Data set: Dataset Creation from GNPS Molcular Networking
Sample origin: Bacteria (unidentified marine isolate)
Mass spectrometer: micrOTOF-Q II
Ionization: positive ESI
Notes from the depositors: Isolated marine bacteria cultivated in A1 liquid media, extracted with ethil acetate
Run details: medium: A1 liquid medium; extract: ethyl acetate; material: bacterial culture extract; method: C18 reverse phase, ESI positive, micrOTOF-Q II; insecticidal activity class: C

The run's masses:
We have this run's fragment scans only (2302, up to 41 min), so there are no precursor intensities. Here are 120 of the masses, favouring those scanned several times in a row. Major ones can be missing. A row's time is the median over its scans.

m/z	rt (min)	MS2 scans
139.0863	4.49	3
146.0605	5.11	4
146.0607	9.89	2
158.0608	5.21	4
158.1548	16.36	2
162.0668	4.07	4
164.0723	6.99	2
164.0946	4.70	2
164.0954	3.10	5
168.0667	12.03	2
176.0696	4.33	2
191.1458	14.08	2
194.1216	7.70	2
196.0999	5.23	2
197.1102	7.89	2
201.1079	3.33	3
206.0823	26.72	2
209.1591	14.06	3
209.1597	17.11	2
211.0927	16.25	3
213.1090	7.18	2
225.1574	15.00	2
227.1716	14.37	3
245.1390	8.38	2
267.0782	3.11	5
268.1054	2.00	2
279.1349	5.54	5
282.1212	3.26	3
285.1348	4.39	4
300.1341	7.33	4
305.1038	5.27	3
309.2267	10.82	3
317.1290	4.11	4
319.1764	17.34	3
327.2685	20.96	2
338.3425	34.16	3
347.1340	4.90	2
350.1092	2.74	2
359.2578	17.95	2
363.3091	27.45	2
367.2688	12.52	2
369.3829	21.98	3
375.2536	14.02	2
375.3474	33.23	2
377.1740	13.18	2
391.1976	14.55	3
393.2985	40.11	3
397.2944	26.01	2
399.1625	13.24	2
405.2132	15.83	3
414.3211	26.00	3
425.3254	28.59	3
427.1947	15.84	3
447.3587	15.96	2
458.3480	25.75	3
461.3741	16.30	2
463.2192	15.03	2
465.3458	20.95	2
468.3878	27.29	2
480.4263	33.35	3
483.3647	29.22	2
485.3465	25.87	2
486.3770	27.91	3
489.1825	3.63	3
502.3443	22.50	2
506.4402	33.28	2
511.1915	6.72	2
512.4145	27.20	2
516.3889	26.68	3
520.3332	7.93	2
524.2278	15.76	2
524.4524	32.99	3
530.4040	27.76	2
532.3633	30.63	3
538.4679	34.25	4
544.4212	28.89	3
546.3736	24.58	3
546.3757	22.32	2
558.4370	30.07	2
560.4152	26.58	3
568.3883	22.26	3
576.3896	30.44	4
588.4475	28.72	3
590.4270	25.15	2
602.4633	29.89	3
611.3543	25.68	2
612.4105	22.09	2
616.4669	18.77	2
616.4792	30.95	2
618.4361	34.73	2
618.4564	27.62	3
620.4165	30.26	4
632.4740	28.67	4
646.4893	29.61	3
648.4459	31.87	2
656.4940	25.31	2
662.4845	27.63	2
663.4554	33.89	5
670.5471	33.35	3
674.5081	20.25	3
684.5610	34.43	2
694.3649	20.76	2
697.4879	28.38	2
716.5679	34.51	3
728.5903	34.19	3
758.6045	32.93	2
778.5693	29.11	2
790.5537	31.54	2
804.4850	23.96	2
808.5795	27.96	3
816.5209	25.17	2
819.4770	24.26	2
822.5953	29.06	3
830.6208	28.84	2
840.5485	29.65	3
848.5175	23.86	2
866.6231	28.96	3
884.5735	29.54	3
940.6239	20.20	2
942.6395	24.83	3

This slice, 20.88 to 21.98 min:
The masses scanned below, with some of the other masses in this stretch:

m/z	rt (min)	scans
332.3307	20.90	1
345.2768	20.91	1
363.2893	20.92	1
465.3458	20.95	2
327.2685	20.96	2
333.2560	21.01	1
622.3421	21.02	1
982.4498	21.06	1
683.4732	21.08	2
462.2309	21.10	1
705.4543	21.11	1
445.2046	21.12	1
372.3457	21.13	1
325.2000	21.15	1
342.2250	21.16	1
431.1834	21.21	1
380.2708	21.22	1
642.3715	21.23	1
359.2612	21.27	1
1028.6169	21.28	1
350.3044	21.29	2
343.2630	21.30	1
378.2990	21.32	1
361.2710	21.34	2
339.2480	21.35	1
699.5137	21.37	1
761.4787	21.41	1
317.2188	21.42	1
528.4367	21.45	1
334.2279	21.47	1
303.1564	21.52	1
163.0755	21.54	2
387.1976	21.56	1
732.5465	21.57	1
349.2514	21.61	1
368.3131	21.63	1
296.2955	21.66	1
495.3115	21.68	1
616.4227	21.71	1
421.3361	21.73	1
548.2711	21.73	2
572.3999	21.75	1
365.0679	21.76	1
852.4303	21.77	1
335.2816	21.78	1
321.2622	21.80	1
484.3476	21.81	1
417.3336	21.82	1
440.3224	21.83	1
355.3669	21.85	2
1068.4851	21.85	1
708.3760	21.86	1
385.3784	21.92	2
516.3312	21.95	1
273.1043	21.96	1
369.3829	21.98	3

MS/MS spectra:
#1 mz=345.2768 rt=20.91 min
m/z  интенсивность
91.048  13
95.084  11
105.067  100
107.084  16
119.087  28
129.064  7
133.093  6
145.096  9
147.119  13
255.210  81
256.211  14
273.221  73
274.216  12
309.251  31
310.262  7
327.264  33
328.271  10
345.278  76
Ion formula probably C23H37O2+. Confidence 0.58.
Peaks: m/z 95.084 C7H11+; m/z 107.084 C8H11+; m/z 119.087 C9H11+; m/z 255.210 C19H27+; m/z 273.221 C19H29O+; m/z 327.264 C23H35O+; m/z 345.278 precursor

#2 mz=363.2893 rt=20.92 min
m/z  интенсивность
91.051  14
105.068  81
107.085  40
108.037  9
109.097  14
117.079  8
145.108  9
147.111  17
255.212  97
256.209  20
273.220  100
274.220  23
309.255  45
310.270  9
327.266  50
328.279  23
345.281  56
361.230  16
Ion formula probably C23H39O3+. Confidence 0.88.
Candidates for C23H38O3 [M+H]+, with the chance of each: 9% Norlithocholic acid, CC(CC(=O)O)C1CCC2C3CCC4CC(O)CCC4(C)C3CCC12C; 5% CC1(C2CCC3(C)C4CC(O)C5CC(O)CCC5(C)C4CCC23C)CO1; 86% something else
Peaks: m/z 105.068 C8H9+; m/z 107.085 C8H11+; m/z 273.220 C19H29O+; m/z 309.255 C23H33+; m/z 327.266 C23H35O+; m/z 345.281 C23H37O2+

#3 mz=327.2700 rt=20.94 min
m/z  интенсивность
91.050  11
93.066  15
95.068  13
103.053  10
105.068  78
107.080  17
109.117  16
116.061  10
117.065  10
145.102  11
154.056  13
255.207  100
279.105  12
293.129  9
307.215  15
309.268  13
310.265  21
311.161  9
Tentative formulas, best first: C23H35O+, score 0.47. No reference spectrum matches.

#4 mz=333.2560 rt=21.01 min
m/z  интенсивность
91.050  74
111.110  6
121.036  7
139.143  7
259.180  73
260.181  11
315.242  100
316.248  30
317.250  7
Mass differences fit H2O to 315.242. Tentative formulas, best first: C20H33N2O2+, score 0.70. Top candidate: [M+H]+ of C20H32N2O2. Under C20H33N2O2+: assigned ions: 315.242 C20H31N2O+, 259.180 C16H23N2O+, 91.050 C2H7N2O2+. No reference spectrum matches.

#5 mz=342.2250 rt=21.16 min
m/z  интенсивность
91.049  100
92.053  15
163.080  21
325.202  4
Tentative formulas, best first: C17H32N3O2S+, score 0.09. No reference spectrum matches.

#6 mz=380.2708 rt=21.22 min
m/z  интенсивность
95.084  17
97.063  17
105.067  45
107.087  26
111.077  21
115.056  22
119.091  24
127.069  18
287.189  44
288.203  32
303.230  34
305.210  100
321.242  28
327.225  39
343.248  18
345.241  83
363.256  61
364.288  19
Formula: undetermined. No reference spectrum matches.

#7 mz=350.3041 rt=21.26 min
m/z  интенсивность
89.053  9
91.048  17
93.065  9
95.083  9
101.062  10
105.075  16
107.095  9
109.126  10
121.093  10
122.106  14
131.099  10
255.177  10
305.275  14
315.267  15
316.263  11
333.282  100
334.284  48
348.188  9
Ion formula probably C22H40NO2+.

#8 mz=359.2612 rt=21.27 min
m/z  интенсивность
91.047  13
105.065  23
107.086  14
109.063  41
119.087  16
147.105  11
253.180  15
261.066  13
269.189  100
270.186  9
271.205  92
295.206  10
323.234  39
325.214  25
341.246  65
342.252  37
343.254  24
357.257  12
Mass differences fit H2O to 341.246. Fragments with one fitting formula: 107.086 C8H11+. Tentative formulas, best first: C23H35O3+, score 0.24. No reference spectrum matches.

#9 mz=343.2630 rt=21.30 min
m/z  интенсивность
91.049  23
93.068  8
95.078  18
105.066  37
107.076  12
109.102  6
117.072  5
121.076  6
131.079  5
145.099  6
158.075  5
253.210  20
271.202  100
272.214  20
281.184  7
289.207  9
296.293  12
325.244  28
Fragments with one fitting formula: 131.079 C5H11N2O2+, 109.102 C8H13+. Formula: undetermined. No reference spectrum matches.

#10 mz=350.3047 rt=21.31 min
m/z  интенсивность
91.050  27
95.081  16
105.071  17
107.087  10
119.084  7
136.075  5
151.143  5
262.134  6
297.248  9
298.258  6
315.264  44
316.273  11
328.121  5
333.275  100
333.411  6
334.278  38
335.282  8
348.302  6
Ion formula probably C22H40NO2+. Confidence 0.88.
Peaks: m/z 107.087 C8H11+; m/z 119.084 C9H11+; m/z 136.075 C8H10NO+; m/z 315.264 C22H35O+; m/z 333.275 C22H37O2+

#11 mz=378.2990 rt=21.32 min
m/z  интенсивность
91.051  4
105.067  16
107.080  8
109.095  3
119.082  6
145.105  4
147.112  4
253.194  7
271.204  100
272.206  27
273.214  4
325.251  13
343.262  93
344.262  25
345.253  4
The ion is C23H40NO3+. Some main peaks are unassigned, so the spectrum may be mixed.

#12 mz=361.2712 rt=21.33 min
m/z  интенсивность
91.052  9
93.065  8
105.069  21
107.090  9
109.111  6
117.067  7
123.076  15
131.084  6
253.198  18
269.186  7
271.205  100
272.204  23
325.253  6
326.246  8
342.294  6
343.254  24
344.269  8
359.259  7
Ion formula probably C23H37O3+. Confidence 0.58.
Peaks: m/z 91.052 C7H7+; m/z 105.069 C8H9+; m/z 117.067 C9H9+; m/z 131.084 C10H11+; m/z 271.205 C19H27O+; m/z 325.253 C23H33O+

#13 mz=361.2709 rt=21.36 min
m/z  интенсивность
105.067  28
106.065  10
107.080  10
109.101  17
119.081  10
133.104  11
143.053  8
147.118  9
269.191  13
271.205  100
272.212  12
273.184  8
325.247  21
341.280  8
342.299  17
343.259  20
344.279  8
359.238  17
Mass differences fit H2O to 343.259, 2 H2O to 325.247. Fragments with one fitting formula: 109.101 C8H13+. Formula: undetermined. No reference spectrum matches.

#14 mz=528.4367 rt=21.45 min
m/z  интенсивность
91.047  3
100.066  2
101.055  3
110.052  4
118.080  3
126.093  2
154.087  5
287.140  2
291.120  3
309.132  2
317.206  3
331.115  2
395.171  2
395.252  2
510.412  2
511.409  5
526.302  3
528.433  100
Mass differences fit NH3 to 511.409. Fragments with one fitting formula: 154.087 C8H12NO2+, 126.093 C7H12NO+. Formula: undetermined. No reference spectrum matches.

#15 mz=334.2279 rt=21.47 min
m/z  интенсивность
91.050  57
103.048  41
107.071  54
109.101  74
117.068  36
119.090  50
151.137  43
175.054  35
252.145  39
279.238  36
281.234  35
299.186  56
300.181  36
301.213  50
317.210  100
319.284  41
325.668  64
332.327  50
Formula: undetermined. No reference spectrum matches.

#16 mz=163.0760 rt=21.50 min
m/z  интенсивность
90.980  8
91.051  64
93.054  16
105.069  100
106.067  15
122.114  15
Ion C10H11O2+, likely [M+H]+ of C10H10O2; structure open.

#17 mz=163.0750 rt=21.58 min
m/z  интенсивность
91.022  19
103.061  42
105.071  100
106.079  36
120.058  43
Ion C10H11O2+, likely [M+H]+ of C10H10O2; structure open. Confidence 0.89.
Candidates for C10H10O2 [M+H]+, with the chance of each: 28% 5-methyl-2,3-dihydro-1-benzofuran-7-carbaldehyde, Cc1cc(C=O)c2c(c1)CCO2; 6% Safrole, C=CCc1ccc2c(c1)OCO2; 4% Isosafrole, CC=Cc1ccc2c(c1)OCO2; 62% something else
Peaks: m/z 105.071 C8H9+

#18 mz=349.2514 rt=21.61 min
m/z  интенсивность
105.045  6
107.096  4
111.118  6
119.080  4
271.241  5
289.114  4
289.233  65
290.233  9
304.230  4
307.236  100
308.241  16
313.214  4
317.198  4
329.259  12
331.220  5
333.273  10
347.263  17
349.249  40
Mass differences fit C2H2O to 307.236. Fragments with one fitting formula: 111.118 C8H15+. Tentative formulas, best first: C18H38O4P+, score 0.12. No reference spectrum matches.

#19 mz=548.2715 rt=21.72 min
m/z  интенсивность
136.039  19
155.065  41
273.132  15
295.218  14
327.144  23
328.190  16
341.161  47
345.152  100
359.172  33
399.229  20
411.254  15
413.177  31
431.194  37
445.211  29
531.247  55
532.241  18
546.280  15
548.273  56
Tentative formulas, best first: C31H38N3O6+, score 0.21. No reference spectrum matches.

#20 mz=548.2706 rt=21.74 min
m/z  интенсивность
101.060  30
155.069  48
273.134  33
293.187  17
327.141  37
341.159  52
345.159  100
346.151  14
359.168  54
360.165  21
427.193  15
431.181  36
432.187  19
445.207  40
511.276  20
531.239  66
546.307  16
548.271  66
Mass differences fit NH3 to 531.239. Tentative formulas, best first: C25H42NO12+, score 0.26. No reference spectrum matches.

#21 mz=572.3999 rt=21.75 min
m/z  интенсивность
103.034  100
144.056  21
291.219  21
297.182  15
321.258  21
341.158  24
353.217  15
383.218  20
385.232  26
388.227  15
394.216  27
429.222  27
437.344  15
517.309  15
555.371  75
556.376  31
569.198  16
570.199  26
Mass differences fit NH3 to 555.371. Formula: undetermined. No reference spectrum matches.

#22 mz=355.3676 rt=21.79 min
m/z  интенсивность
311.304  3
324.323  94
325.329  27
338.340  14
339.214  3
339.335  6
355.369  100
Ion C22H47N2O+, likely [M+H]+ of C22H46N2O; structure open. Confidence 0.97.
Peaks: m/z 324.323 C21H42NO+; m/z 338.340 C22H44NO+; m/z 339.335 C21H43N2O+; m/z 355.369 precursor

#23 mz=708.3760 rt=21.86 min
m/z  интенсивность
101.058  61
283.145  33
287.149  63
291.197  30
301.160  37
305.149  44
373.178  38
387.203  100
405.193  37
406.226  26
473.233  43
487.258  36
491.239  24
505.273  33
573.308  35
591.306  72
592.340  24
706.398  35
Tentative formulas, best first: C40H54NO10+, score 0.19. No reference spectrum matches.

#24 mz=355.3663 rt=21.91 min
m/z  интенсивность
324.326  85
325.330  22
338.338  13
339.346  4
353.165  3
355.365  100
Ion C22H47N2O+, likely [M+H]+ of C22H46N2O; structure open. Confidence 0.96.
Peaks: m/z 324.326 C21H42NO+; m/z 338.338 C22H44NO+; m/z 355.365 precursor

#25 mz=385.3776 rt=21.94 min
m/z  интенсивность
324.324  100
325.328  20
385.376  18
The ion is C23H49N2O2+. Confidence 0.98.
Peaks: m/z 324.324 C21H42NO+; m/z 385.376 precursor

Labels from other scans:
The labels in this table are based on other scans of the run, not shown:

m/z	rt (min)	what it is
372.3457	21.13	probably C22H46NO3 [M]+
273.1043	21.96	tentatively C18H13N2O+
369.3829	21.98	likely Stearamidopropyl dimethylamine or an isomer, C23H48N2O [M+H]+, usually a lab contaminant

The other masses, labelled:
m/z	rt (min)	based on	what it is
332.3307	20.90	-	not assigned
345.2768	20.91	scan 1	tentatively C23H37O2+
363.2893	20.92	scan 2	tentatively C23H39O3+
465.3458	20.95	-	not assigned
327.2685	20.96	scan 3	not assigned
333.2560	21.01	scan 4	not assigned
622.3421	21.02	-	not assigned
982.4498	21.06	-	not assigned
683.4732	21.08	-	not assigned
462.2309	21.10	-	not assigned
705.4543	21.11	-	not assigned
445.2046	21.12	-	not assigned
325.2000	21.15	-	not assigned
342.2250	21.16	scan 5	not assigned
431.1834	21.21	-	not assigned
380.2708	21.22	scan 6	not assigned
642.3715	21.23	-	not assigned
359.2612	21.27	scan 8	not assigned
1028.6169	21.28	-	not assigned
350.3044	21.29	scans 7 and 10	tentatively C22H40NO2+
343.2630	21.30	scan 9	not assigned
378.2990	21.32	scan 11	probably C23H40NO3+ (the spectrum may be mixed)
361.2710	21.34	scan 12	tentatively C23H37O3+
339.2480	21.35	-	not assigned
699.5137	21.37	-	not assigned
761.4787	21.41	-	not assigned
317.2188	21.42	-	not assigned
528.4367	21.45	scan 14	not assigned
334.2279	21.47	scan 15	not assigned
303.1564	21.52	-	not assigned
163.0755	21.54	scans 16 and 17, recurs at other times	probably C10H10O2 [M+H]+ (perhaps background, or a peak's tail)
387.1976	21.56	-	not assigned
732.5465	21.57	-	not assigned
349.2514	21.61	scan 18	not assigned
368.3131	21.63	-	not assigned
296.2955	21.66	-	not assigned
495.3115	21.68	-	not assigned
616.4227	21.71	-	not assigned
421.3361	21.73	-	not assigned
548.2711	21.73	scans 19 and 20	not assigned
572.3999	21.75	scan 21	not assigned
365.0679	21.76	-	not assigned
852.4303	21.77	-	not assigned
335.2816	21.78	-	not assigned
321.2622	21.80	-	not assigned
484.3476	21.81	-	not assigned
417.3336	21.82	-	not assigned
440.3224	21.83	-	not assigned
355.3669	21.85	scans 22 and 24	probably C22H46N2O [M+H]+
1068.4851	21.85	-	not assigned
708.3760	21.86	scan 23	not assigned
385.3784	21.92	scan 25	C23H49N2O2+
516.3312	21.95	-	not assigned